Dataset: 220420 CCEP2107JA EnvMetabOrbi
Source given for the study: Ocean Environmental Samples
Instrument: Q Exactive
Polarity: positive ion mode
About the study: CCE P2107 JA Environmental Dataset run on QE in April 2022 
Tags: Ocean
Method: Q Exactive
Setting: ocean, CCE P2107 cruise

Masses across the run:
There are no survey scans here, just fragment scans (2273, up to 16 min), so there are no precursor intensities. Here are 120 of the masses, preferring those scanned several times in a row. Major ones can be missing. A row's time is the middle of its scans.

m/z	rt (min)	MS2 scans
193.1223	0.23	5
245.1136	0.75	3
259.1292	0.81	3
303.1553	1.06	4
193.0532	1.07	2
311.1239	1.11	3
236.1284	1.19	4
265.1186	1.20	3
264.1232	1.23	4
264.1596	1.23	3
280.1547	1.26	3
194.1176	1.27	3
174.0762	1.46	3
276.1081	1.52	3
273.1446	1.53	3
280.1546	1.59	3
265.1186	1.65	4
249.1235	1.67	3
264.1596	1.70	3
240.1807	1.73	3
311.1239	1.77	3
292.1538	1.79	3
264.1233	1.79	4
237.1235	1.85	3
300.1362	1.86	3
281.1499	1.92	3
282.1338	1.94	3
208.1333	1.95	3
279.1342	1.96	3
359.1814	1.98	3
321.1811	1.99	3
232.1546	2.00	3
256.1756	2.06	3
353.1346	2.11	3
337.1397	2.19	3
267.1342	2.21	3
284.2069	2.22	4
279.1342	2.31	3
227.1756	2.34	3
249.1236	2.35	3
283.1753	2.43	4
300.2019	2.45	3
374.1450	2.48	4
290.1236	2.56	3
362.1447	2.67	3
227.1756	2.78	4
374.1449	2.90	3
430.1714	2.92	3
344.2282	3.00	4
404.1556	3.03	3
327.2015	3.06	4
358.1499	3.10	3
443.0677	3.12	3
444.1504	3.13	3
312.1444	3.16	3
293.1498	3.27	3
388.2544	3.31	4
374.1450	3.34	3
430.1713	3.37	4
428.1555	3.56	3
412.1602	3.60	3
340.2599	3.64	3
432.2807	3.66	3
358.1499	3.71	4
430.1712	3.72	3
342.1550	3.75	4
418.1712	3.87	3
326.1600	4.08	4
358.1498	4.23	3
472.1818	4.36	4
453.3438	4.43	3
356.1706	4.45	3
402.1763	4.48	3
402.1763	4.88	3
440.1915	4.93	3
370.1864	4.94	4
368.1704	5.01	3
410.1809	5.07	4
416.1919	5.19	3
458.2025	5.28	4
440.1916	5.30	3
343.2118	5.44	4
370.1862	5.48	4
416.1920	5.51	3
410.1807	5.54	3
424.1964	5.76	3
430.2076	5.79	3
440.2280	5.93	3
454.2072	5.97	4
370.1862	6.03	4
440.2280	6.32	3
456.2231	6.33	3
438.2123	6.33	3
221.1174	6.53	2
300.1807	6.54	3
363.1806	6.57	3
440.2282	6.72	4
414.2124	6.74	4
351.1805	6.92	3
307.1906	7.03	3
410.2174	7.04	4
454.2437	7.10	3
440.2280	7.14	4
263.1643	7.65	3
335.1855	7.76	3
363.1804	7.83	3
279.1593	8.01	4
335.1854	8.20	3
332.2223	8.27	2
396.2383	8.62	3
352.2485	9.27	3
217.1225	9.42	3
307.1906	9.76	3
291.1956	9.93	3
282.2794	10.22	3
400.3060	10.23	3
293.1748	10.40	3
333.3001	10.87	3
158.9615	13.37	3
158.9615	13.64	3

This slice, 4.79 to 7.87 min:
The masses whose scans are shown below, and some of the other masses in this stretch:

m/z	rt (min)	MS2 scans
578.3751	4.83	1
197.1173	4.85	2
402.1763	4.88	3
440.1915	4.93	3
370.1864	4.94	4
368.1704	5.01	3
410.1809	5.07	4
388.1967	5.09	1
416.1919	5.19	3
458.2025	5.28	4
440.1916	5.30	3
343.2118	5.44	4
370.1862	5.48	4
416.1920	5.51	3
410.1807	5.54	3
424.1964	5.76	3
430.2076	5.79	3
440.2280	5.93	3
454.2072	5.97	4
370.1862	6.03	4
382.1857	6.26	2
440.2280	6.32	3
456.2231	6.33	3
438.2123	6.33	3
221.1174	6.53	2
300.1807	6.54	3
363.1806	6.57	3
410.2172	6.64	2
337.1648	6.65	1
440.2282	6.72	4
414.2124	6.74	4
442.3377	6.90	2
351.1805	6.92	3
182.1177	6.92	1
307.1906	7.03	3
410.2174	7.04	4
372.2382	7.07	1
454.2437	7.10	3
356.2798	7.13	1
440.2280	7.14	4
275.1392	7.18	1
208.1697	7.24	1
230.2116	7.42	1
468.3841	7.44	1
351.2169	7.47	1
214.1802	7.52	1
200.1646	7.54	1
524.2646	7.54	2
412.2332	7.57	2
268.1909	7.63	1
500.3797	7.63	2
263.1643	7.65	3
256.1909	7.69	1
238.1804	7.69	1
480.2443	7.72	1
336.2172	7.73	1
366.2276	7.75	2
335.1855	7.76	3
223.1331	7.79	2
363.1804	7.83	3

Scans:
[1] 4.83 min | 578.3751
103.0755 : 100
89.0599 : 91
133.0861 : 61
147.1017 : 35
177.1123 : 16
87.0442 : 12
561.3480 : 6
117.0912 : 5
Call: [M+NH4]+ of C25H52O13; best candidate, uncertain: COCCOCCOCCOCCOCCOCCOCCOCCOCCOCCOCCOCCO. Confidence 0.70. Likely class: Organooxygen compounds.
Candidates for C25H52O13 [M+NH4]+, with the chance of each: COCCOCCOCCOCCOCCOCCOCCOCCOCCOCCOCCOCCO (70%); none of these (30%)
Peak formulas, by exact mass: m/z 87.0442 C4H7O2+; m/z 89.0599 C4H9O2+; m/z 103.0755 C5H11O2+; m/z 117.0912 C6H13O2+; m/z 147.1017 C7H15O3+; m/z 177.1123 C8H17O4+; m/z 561.3480 C25H53O13+ (loss of NH3)

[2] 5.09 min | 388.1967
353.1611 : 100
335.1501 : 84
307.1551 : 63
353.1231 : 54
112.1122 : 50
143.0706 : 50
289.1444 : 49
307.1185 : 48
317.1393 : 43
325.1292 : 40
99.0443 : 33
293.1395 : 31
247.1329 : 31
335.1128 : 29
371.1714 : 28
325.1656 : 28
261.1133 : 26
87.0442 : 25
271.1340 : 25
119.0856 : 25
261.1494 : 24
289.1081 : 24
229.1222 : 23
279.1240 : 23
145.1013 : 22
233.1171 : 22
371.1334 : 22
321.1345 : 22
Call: Composition C18H30NO8+; not identified further. Confidence 1.00.
Peak formulas, by exact mass: m/z 87.0442 C4H7O2+; m/z 99.0443 C5H7O2+; m/z 119.0856 C9H11+; m/z 143.0706 C7H11O3+; m/z 145.1013 C11H13+; m/z 229.1222 C15H17O2+; m/z 247.1329 C15H19O3+; m/z 261.1133 C15H17O4+; m/z 261.1494 C16H21O3+; m/z 271.1340 C17H19O3+; m/z 279.1240 C15H19O5+; m/z 289.1081 C16H17O5+; m/z 289.1444 C17H21O4+; m/z 293.1395 C16H21O5+; m/z 307.1185 C16H19O6+; m/z 307.1551 C17H23O5+; m/z 317.1393 C18H21O5+; m/z 321.1345 C17H21O6+; m/z 325.1292 C16H21O7+; m/z 325.1656 C17H25O6+ (loss of CH5NO2); m/z 335.1501 C18H23O6+ (loss of 2 H2O + NH3); m/z 371.1714 C18H27O8+ (loss of NH3)

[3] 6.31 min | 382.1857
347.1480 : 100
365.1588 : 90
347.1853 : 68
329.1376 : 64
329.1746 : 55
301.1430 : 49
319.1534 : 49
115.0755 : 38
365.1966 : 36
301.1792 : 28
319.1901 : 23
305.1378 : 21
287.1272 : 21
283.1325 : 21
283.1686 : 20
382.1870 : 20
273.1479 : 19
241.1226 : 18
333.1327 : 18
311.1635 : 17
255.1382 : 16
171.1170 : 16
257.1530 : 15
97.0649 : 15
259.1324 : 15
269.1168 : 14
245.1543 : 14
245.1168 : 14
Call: C19H28NO7+; most likely C19H24O7 as [M+NH4]+. No structure assigned. Confidence 0.94.
Peak formulas, by exact mass: m/z 97.0649 C6H9O+; m/z 115.0755 C6H11O2+; m/z 171.1170 C13H15+; m/z 241.1226 C16H17O2+; m/z 245.1168 C15H17O3+; m/z 245.1543 C16H21O2+; m/z 255.1382 C17H19O2+; m/z 257.1530 C17H21O2+; m/z 259.1324 C16H19O3+; m/z 269.1168 C17H17O3+; m/z 273.1479 C17H21O3+; m/z 283.1325 C18H19O3+; m/z 287.1272 C17H19O4+; m/z 301.1430 C18H21O4+; m/z 305.1378 C17H21O5+ (loss of C2H7NO2); m/z 319.1534 C18H23O5+ (loss of CH5NO2); m/z 333.1327 C18H21O6+; m/z 365.1588 C19H25O7+ (loss of NH3); m/z 382.1870 C19H28NO7+ precursor

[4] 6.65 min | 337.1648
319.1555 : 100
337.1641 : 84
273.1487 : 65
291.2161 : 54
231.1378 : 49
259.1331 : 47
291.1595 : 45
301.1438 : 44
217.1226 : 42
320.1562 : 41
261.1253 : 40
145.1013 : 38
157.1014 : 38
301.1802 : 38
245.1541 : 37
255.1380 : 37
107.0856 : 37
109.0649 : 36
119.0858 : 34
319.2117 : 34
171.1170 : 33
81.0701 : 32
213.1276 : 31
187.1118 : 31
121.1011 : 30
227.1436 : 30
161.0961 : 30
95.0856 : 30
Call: C18H25O6+; most likely C18H24O6 as [M+H]+. No structure assigned. Confidence 0.94.
Peak formulas, by exact mass: m/z 81.0701 C6H9+; m/z 95.0856 C7H11+; m/z 107.0856 C8H11+; m/z 109.0649 C7H9O+; m/z 119.0858 C9H11+; m/z 145.1013 C11H13+; m/z 157.1014 C12H13+; m/z 161.0961 C11H13O+; m/z 171.1170 C13H15+; m/z 187.1118 C13H15O+; m/z 213.1276 C15H17O+; m/z 217.1226 C14H17O2+; m/z 227.1436 C16H19O+; m/z 231.1378 C15H19O2+; m/z 245.1541 C16H21O2+ (loss of C2H4O4); m/z 255.1380 C17H19O2+; m/z 259.1331 C16H19O3+ (loss of C2H6O3); m/z 273.1487 C17H21O3+ (loss of CH2O2 + H2O); m/z 291.1595 C17H23O4+ (loss of CH2O2); m/z 301.1438 C18H21O4+ (loss of 2 H2O); m/z 337.1641 C18H25O6+ precursor

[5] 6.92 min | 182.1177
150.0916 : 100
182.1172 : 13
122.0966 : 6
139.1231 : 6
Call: C10H16NO2+; most likely C10H15NO2 as [M+H]+. No structure assigned. Confidence 0.93. Likely class: Pyridines and derivatives.
Peak formulas, by exact mass: m/z 122.0966 C8H12N+ (loss of C2H4O2); m/z 150.0916 C9H12NO+ (loss of CH4O); m/z 182.1172 C10H16NO2+ precursor

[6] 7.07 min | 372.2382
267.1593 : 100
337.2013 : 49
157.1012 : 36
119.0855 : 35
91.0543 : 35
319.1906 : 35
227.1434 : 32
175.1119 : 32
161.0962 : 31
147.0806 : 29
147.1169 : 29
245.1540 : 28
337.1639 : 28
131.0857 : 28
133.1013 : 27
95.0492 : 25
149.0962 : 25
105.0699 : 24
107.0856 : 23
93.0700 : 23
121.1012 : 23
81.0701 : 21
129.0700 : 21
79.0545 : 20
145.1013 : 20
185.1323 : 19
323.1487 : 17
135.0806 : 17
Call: C19H34NO6+; most likely C19H30O6 as [M+NH4]+. No structure assigned. Confidence 0.98.
Peak formulas, by exact mass: m/z 79.0545 C6H7+; m/z 81.0701 C6H9+; m/z 91.0543 C7H7+; m/z 93.0700 C7H9+; m/z 95.0492 C6H7O+; m/z 105.0699 C8H9+; m/z 107.0856 C8H11+; m/z 119.0855 C9H11+; m/z 129.0700 C10H9+; m/z 131.0857 C10H11+; m/z 135.0806 C9H11O+; m/z 145.1013 C11H13+; m/z 147.0806 C10H11O+; m/z 147.1169 C11H15+; m/z 149.0962 C10H13O+; m/z 157.1012 C12H13+; m/z 161.0962 C11H13O+; m/z 175.1119 C12H15O+; m/z 185.1323 C14H17+; m/z 227.1434 C16H19O+; m/z 245.1540 C16H21O2+; m/z 267.1593 C15H23O4+; m/z 319.1906 C19H27O4+ (loss of 2 H2O + NH3); m/z 337.2013 C19H29O5+ (loss of H2O + NH3)

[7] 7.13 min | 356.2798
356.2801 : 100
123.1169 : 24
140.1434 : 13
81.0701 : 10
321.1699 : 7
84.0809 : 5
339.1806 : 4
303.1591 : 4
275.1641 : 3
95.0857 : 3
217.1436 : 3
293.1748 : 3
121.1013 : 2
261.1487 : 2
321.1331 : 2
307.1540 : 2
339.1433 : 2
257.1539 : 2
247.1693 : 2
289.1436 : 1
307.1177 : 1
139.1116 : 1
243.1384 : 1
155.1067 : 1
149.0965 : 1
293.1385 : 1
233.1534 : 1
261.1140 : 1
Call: C20H38NO4+; most likely C20H37NO4 as [M+H]+. No structure assigned. Confidence 0.97. Likely class: Fatty Acyls.
Peak formulas, by exact mass: m/z 81.0701 C6H9+; m/z 84.0809 C5H10N+; m/z 95.0857 C7H11+; m/z 123.1169 C9H15+; m/z 139.1116 C9H15O+; m/z 140.1434 C9H18N+; m/z 149.0965 C10H13O+; m/z 155.1067 C9H15O2+; m/z 217.1436 C11H21O4+; m/z 356.2801 C20H38NO4+ precursor

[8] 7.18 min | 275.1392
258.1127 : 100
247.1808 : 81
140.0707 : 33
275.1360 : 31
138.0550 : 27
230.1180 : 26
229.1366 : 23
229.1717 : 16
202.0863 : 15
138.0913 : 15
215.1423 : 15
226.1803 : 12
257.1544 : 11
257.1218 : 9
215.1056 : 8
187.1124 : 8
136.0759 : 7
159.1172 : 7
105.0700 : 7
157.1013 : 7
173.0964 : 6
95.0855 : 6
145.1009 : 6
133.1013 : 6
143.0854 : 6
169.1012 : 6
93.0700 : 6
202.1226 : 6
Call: C15H19N2O3+; most likely C15H18N2O3 as [M+H]+. No structure assigned. Confidence 0.80.
Peak formulas, by exact mass: m/z 93.0700 C7H9+; m/z 95.0855 C7H11+; m/z 105.0700 C8H9+; m/z 136.0759 C8H10NO+; m/z 138.0550 C7H8NO2+; m/z 138.0913 C8H12NO+; m/z 140.0707 C7H10NO2+; m/z 143.0854 C11H11+; m/z 145.1009 C11H13+; m/z 157.1013 C12H13+; m/z 159.1172 C12H15+; m/z 169.1012 C13H13+; m/z 173.0964 C12H13O+; m/z 187.1124 C13H15O+ (loss of C2H4N2O2); m/z 202.0863 C12H12NO2+ (loss of C3H7NO); m/z 202.1226 C13H16NO+ (loss of C2H3NO2); m/z 230.1180 C14H16NO2+ (loss of CH3NO); m/z 258.1127 C15H16NO3+ (loss of NH3)

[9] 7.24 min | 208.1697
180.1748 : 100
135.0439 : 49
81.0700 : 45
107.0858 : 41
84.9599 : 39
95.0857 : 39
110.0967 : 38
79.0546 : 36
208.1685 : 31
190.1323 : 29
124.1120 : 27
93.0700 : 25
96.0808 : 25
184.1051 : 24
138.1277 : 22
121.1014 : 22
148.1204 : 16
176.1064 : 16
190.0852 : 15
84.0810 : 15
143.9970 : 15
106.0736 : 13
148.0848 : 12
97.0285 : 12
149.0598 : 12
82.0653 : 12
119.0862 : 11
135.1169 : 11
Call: Composition C13H22NO+; not identified further. Confidence 0.99.
Candidates for C13H23NO2 [M+H-H2O]+, with the chance of each: 12-cyanododecanoic acid, N#CCCCCCCCCCCCC(=O)O (22%); none of these (78%)
Peak formulas, by exact mass: m/z 79.0546 C6H7+; m/z 81.0700 C6H9+; m/z 82.0653 C5H8N+; m/z 84.0810 C5H10N+; m/z 93.0700 C7H9+; m/z 95.0857 C7H11+; m/z 96.0808 C6H10N+; m/z 107.0858 C8H11+; m/z 110.0967 C7H12N+ (loss of C6H10O); m/z 119.0862 C9H11+ (loss of C4H11NO); m/z 124.1120 C8H14N+ (loss of C5H8O); m/z 135.1169 C10H15+ (loss of C3H7NO); m/z 138.1277 C9H16N+ (loss of C4H6O); m/z 180.1748 C12H22N+ (loss of CO); m/z 208.1685 C13H22NO+ precursor

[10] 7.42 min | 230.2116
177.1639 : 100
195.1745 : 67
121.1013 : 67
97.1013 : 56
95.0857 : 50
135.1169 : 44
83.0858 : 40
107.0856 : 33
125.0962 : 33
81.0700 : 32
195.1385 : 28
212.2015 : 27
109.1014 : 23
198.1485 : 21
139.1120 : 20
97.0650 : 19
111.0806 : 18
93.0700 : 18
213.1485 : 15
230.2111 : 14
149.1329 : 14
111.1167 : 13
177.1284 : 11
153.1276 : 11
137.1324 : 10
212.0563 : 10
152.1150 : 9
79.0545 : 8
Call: Composition C13H28NO2+; not identified further. Confidence 0.99.
Peak formulas, by exact mass: m/z 79.0545 C6H7+; m/z 81.0700 C6H9+; m/z 83.0858 C6H11+; m/z 93.0700 C7H9+; m/z 95.0857 C7H11+; m/z 97.0650 C6H9O+; m/z 97.1013 C7H13+; m/z 107.0856 C8H11+; m/z 109.1014 C8H13+; m/z 111.0806 C7H11O+; m/z 111.1167 C8H15+; m/z 125.0962 C8H13O+; m/z 135.1169 C10H15+; m/z 137.1324 C10H17+; m/z 149.1329 C11H17+; m/z 153.1276 C10H17O+; m/z 177.1639 C13H21+ (loss of 2 H2O + NH3); m/z 195.1745 C13H23O+ (loss of H2O + NH3); m/z 212.2015 C13H26NO+ (loss of H2O); m/z 230.2111 C13H28NO2+ precursor

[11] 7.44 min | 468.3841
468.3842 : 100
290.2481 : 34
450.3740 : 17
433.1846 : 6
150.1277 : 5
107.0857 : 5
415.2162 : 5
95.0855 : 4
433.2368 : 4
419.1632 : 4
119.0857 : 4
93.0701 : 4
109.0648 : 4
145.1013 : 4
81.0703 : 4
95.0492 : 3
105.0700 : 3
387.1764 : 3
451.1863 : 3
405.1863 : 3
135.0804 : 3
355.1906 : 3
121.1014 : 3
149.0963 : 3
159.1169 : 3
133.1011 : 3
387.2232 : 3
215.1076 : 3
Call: Tentative composition C31H50NO2+. Confidence 0.75.
Peak formulas, by exact mass: m/z 81.0703 C6H9+; m/z 93.0701 C7H9+; m/z 95.0492 C6H7O+; m/z 95.0855 C7H11+; m/z 105.0700 C8H9+; m/z 107.0857 C8H11+; m/z 109.0648 C7H9O+; m/z 119.0857 C9H11+; m/z 135.0804 C9H11O+; m/z 145.1013 C11H13+; m/z 149.0963 C10H13O+; m/z 150.1277 C10H16N+; m/z 159.1169 C12H15+; m/z 215.1076 C14H15O2+; m/z 290.2481 C19H32NO+; m/z 450.3740 C31H48NO+ (loss of H2O); m/z 468.3842 C31H50NO2+ precursor

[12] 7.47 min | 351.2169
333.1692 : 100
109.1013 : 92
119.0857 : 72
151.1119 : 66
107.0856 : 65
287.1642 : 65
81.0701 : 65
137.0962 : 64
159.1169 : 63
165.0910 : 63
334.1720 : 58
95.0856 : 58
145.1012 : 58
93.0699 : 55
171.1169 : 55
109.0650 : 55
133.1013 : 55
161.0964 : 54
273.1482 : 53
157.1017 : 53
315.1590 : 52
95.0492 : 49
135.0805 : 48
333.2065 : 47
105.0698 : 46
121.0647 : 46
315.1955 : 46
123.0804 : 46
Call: Composition C20H31O5+; not identified further. Confidence 1.00.
Peak formulas, by exact mass: m/z 81.0701 C6H9+; m/z 93.0699 C7H9+; m/z 95.0492 C6H7O+; m/z 95.0856 C7H11+; m/z 105.0698 C8H9+; m/z 107.0856 C8H11+; m/z 109.0650 C7H9O+; m/z 109.1013 C8H13+; m/z 119.0857 C9H11+; m/z 121.0647 C8H9O+; m/z 123.0804 C8H11O+; m/z 135.0805 C9H11O+; m/z 137.0962 C9H13O+; m/z 145.1012 C11H13+; m/z 151.1119 C10H15O+; m/z 157.1017 C12H13+; m/z 159.1169 C12H15+; m/z 161.0964 C11H13O+; m/z 165.0910 C10H13O2+; m/z 171.1169 C13H15+; m/z 273.1482 C17H21O3+; m/z 287.1642 C18H23O3+; m/z 315.1955 C20H27O3+ (loss of 2 H2O); m/z 333.2065 C20H29O4+ (loss of H2O)

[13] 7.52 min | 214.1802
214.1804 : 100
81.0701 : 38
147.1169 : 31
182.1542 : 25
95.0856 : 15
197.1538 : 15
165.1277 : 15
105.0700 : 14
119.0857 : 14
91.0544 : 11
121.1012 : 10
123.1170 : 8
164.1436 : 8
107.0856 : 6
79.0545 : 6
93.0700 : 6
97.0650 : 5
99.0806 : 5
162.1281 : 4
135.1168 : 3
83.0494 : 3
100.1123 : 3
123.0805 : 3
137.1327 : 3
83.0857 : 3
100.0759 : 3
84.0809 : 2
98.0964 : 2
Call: Composition C12H24NO2+; not identified further. Confidence 1.00.
Peak formulas, by exact mass: m/z 79.0545 C6H7+; m/z 81.0701 C6H9+; m/z 83.0494 C5H7O+; m/z 83.0857 C6H11+; m/z 84.0809 C5H10N+; m/z 91.0544 C7H7+; m/z 93.0700 C7H9+; m/z 95.0856 C7H11+; m/z 97.0650 C6H9O+; m/z 98.0964 C6H12N+; m/z 99.0806 C6H11O+; m/z 100.0759 C5H10NO+; m/z 100.1123 C6H14N+; m/z 105.0700 C8H9+; m/z 107.0856 C8H11+; m/z 119.0857 C9H11+; m/z 123.1170 C9H15+ (loss of C3H9NO2); m/z 135.1168 C10H15+; m/z 137.1327 C10H17+ (loss of C2H7NO2); m/z 147.1169 C11H15+; m/z 162.1281 C11H16N+; m/z 164.1436 C11H18N+; m/z 165.1277 C11H17O+; m/z 182.1542 C11H20NO+ (loss of CH4O); m/z 197.1538 C12H21O2+ (loss of NH3); m/z 214.1804 C12H24NO2+ precursor

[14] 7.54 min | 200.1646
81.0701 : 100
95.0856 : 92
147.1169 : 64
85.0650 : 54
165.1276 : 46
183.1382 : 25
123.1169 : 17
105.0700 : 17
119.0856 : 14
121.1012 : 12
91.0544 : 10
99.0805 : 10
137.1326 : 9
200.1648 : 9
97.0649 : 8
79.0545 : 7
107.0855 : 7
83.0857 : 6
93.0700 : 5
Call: Composition C11H22NO2+; not identified further. Confidence 0.96.
Peak formulas, by exact mass: m/z 79.0545 C6H7+; m/z 81.0701 C6H9+; m/z 83.0857 C6H11+; m/z 85.0650 C5H9O+; m/z 91.0544 C7H7+; m/z 93.0700 C7H9+; m/z 95.0856 C7H11+; m/z 97.0649 C6H9O+; m/z 99.0805 C6H11O+; m/z 105.0700 C8H9+; m/z 107.0855 C8H11+; m/z 119.0856 C9H11+; m/z 123.1169 C9H15+ (loss of C2H7NO2); m/z 137.1326 C10H17+ (loss of CH5NO2); m/z 147.1169 C11H15+ (loss of 2 H2O + NH3); m/z 165.1276 C11H17O+ (loss of H2O + NH3); m/z 183.1382 C11H19O2+ (loss of NH3); m/z 200.1648 C11H22NO2+ precursor

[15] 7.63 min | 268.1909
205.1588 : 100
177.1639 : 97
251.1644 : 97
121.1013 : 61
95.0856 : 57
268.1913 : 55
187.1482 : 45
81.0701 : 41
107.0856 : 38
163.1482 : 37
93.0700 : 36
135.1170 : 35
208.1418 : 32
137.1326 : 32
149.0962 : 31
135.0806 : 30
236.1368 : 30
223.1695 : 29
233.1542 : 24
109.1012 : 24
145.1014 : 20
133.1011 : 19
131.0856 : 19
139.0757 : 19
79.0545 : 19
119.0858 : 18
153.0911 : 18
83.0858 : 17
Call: C15H26NO3+; most likely C15H22O3 as [M+NH4]+. No structure assigned. Confidence 0.92.
Peak formulas, by exact mass: m/z 79.0545 C6H7+; m/z 81.0701 C6H9+; m/z 83.0858 C6H11+; m/z 93.0700 C7H9+; m/z 95.0856 C7H11+; m/z 107.0856 C8H11+; m/z 109.1012 C8H13+; m/z 119.0858 C9H11+; m/z 131.0856 C10H11+; m/z 135.0806 C9H11O+; m/z 135.1170 C10H15+; m/z 137.1326 C10H17+; m/z 139.0757 C8H11O2+; m/z 145.1014 C11H13+; m/z 149.0962 C10H13O+; m/z 153.0911 C9H13O2+; m/z 163.1482 C12H19+; m/z 177.1639 C13H21+ (loss of C2H5NO3); m/z 187.1482 C14H19+; m/z 205.1588 C14H21O+ (loss of CH5NO2); m/z 223.1695 C14H23O2+ (loss of CH3NO); m/z 233.1542 C15H21O2+ (loss of H2O + NH3); m/z 251.1644 C15H23O3+ (loss of NH3); m/z 268.1913 C15H26NO3+ precursor

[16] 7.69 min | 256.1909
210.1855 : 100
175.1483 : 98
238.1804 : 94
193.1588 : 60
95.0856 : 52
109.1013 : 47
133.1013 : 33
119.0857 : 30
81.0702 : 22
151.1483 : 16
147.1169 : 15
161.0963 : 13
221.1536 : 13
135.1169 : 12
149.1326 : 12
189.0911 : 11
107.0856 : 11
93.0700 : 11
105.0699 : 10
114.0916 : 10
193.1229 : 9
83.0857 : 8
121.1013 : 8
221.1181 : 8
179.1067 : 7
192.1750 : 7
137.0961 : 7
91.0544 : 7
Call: C14H26NO3+; most likely C14H25NO3 as [M+H]+. No structure assigned. Confidence 0.90.
Peak formulas, by exact mass: m/z 81.0702 C6H9+; m/z 83.0857 C6H11+; m/z 91.0544 C7H7+; m/z 93.0700 C7H9+; m/z 95.0856 C7H11+; m/z 105.0699 C8H9+; m/z 107.0856 C8H11+; m/z 109.1013 C8H13+; m/z 114.0916 C6H12NO+; m/z 119.0857 C9H11+; m/z 135.1169 C10H15+; m/z 137.0961 C9H13O+; m/z 147.1169 C11H15+; m/z 149.1326 C11H17+; m/z 151.1483 C11H19+; m/z 161.0963 C11H13O+; m/z 175.1483 C13H19+; m/z 179.1067 C11H15O2+; m/z 192.1750 C13H22N+ (loss of CH2O2 + H2O); m/z 193.1229 C12H17O2+; m/z 193.1588 C13H21O+ (loss of CH5NO2); m/z 210.1855 C13H24NO+ (loss of CH2O2); m/z 221.1536 C14H21O2+ (loss of H2O + NH3); m/z 238.1804 C14H24NO2+ (loss of H2O)

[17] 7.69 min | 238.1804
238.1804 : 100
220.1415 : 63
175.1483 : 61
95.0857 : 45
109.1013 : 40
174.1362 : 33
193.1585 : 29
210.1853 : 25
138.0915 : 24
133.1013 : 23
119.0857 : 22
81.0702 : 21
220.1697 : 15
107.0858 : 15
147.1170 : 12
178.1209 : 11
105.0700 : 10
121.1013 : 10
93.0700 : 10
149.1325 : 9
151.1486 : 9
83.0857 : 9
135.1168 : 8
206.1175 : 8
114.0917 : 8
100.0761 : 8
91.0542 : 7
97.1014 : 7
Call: Elutes with scan 16, and together they fit one molecule, C14H25NO3, as [M+H]+ there and [M+H-H2O]+ here. So this ion is probably C14H24NO2+.
Peak formulas, by exact mass: m/z 81.0702 C6H9+; m/z 83.0857 C6H11+; m/z 91.0542 C7H7+; m/z 93.0700 C7H9+; m/z 95.0857 C7H11+; m/z 97.1014 C7H13+; m/z 100.0761 C5H10NO+; m/z 105.0700 C8H9+; m/z 107.0858 C8H11+; m/z 109.1013 C8H13+; m/z 114.0917 C6H12NO+; m/z 119.0857 C9H11+; m/z 135.1168 C10H15+; m/z 138.0915 C8H12NO+; m/z 147.1170 C11H15+ (loss of C3H9NO2); m/z 149.1325 C11H17+ (loss of C3H7NO2); m/z 151.1486 C11H19+ (loss of C3H5NO2); m/z 175.1483 C13H19+ (loss of CH5NO2); m/z 193.1585 C13H21O+ (loss of CH3NO); m/z 210.1853 C13H24NO+ (loss of CO); m/z 220.1697 C14H22NO+ (loss of H2O); m/z 238.1804 C14H24NO2+ precursor

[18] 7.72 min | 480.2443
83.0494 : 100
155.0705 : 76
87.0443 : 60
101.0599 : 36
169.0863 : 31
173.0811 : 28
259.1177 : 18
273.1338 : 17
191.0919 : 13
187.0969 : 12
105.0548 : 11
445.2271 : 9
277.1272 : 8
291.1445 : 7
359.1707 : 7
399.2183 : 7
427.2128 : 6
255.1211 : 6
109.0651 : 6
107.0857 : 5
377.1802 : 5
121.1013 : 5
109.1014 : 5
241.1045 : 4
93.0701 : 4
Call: C21H38NO11+; most likely C21H34O11 as [M+NH4]+. No structure assigned. Confidence 0.99.
Peak formulas, by exact mass: m/z 83.0494 C5H7O+; m/z 87.0443 C4H7O2+; m/z 93.0701 C7H9+; m/z 101.0599 C5H9O2+; m/z 105.0548 C4H9O3+; m/z 107.0857 C8H11+; m/z 109.0651 C7H9O+; m/z 109.1014 C8H13+; m/z 155.0705 C8H11O3+; m/z 169.0863 C9H13O3+; m/z 173.0811 C8H13O4+; m/z 187.0969 C9H15O4+; m/z 191.0919 C8H15O5+; m/z 259.1177 C12H19O6+; m/z 273.1338 C13H21O6+; m/z 291.1445 C13H23O7+; m/z 359.1707 C17H27O8+; m/z 377.1802 C17H29O9+

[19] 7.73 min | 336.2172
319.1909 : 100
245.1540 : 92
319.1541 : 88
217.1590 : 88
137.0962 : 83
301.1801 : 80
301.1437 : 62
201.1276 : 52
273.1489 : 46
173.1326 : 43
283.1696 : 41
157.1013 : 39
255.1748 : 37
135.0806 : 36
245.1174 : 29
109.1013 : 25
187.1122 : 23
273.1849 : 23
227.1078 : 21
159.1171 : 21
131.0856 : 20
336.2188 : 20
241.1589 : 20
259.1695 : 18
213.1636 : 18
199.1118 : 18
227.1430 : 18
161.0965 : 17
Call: C19H30NO4+; most likely C19H26O4 as [M+NH4]+. No structure assigned. Confidence 0.98.
Peak formulas, by exact mass: m/z 109.1013 C8H13+; m/z 131.0856 C10H11+; m/z 135.0806 C9H11O+; m/z 137.0962 C9H13O+; m/z 157.1013 C12H13+; m/z 159.1171 C12H15+; m/z 161.0965 C11H13O+; m/z 173.1326 C13H17+; m/z 187.1122 C13H15O+; m/z 201.1276 C14H17O+; m/z 213.1636 C16H21+; m/z 217.1590 C15H21O+; m/z 227.1430 C16H19O+; m/z 241.1589 C17H21O+; m/z 245.1540 C16H21O2+ (loss of C3H9NO2); m/z 255.1748 C18H23O+; m/z 259.1695 C17H23O2+ (loss of C2H7NO2); m/z 273.1489 C17H21O3+; m/z 273.1849 C18H25O2+ (loss of CH5NO2); m/z 283.1696 C19H23O2+ (loss of 2 H2O + NH3); m/z 301.1801 C19H25O3+ (loss of H2O + NH3); m/z 319.1909 C19H27O4+ (loss of NH3); m/z 336.2188 C19H30NO4+ precursor

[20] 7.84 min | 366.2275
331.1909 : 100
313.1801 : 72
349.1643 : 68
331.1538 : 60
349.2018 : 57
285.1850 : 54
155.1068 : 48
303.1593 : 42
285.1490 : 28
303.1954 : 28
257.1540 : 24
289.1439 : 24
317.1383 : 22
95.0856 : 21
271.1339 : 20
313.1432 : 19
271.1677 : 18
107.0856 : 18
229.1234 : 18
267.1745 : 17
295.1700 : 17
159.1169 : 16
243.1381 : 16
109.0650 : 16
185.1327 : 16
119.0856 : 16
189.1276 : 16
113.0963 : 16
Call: C20H32NO5+; most likely C20H28O5 as [M+NH4]+. No structure assigned. Confidence 0.97.
Peak formulas, by exact mass: m/z 95.0856 C7H11+; m/z 107.0856 C8H11+; m/z 109.0650 C7H9O+; m/z 113.0963 C7H13O+; m/z 119.0856 C9H11+; m/z 155.1068 C9H15O2+; m/z 159.1169 C12H15+; m/z 185.1327 C14H17+; m/z 189.1276 C13H17O+; m/z 257.1540 C17H21O2+; m/z 267.1745 C19H23O+; m/z 271.1339 C17H19O3+; m/z 285.1490 C18H21O3+; m/z 285.1850 C19H25O2+; m/z 289.1439 C17H21O4+; m/z 295.1700 C20H23O2+; m/z 303.1593 C18H23O4+; m/z 303.1954 C19H27O3+ (loss of CH5NO2); m/z 313.1801 C20H25O3+ (loss of 2 H2O + NH3); m/z 331.1909 C20H27O4+ (loss of H2O + NH3); m/z 349.2018 C20H29O5+ (loss of NH3)

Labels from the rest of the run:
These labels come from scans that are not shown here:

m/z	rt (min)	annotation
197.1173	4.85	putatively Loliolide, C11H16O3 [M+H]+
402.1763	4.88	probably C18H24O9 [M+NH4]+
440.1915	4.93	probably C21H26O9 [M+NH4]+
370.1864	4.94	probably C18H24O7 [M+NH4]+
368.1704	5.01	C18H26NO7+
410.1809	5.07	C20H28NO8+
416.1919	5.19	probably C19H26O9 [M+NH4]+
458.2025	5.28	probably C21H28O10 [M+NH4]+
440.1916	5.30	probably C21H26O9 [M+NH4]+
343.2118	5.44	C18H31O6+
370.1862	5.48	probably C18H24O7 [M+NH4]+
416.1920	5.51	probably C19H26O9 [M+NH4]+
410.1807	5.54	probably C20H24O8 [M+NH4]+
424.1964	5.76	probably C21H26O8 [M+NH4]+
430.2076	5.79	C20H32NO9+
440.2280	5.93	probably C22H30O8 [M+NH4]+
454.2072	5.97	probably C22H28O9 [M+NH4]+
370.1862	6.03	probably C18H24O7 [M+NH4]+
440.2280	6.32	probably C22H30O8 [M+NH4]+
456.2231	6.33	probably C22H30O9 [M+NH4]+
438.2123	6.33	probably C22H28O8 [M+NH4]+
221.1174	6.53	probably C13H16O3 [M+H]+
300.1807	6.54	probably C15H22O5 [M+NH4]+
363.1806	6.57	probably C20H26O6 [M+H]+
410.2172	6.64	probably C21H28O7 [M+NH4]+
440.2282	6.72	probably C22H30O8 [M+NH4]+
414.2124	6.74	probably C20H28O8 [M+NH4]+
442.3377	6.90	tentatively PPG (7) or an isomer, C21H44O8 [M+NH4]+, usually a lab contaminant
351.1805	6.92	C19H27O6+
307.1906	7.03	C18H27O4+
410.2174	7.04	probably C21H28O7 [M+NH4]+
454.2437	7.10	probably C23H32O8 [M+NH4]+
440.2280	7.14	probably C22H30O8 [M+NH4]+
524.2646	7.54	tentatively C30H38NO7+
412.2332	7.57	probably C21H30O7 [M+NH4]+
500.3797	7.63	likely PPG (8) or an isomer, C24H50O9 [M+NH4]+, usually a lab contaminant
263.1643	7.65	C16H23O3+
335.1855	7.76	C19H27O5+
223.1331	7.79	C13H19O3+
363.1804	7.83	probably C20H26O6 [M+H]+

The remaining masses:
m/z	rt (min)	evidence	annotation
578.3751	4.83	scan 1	tentatively COCCOCCOCCOCCOCCOCCOCCOCCOCCOCCOCCOCCO, C25H52O13 [M+NH4]+, usually a lab contaminant
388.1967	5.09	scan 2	C18H30NO8+
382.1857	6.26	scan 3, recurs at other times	probably C19H24O7 [M+NH4]+ (perhaps background, or a peak's tail)
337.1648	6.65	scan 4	probably C18H24O6 [M+H]+
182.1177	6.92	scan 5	probably C10H15NO2 [M+H]+
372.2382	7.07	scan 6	probably C19H30O6 [M+NH4]+
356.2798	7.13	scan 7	probably C20H37NO4 [M+H]+
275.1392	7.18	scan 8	probably C15H18N2O3 [M+H]+
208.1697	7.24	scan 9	C13H22NO+
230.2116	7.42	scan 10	C13H28NO2+
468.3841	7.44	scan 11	tentatively C31H50NO2+
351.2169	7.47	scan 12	C20H31O5+
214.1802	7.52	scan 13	C12H24NO2+
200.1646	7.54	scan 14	C11H22NO2+
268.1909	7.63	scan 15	probably C15H22O3 [M+NH4]+
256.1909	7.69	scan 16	probably C14H25NO3 [M+H]+
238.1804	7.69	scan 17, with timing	probably [M+H-H2O]+ of the molecule that gives 256.1909 (C14H25NO3)
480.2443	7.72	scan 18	probably C21H34O11 [M+NH4]+
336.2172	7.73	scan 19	probably C19H26O4 [M+NH4]+
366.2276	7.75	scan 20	probably C20H28O5 [M+NH4]+

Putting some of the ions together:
- At 7.69 min, 2 masses probably come from one molecule, C14H25NO3: 256.1909 [M+H]+ and 238.1804 [M+H-H2O]+.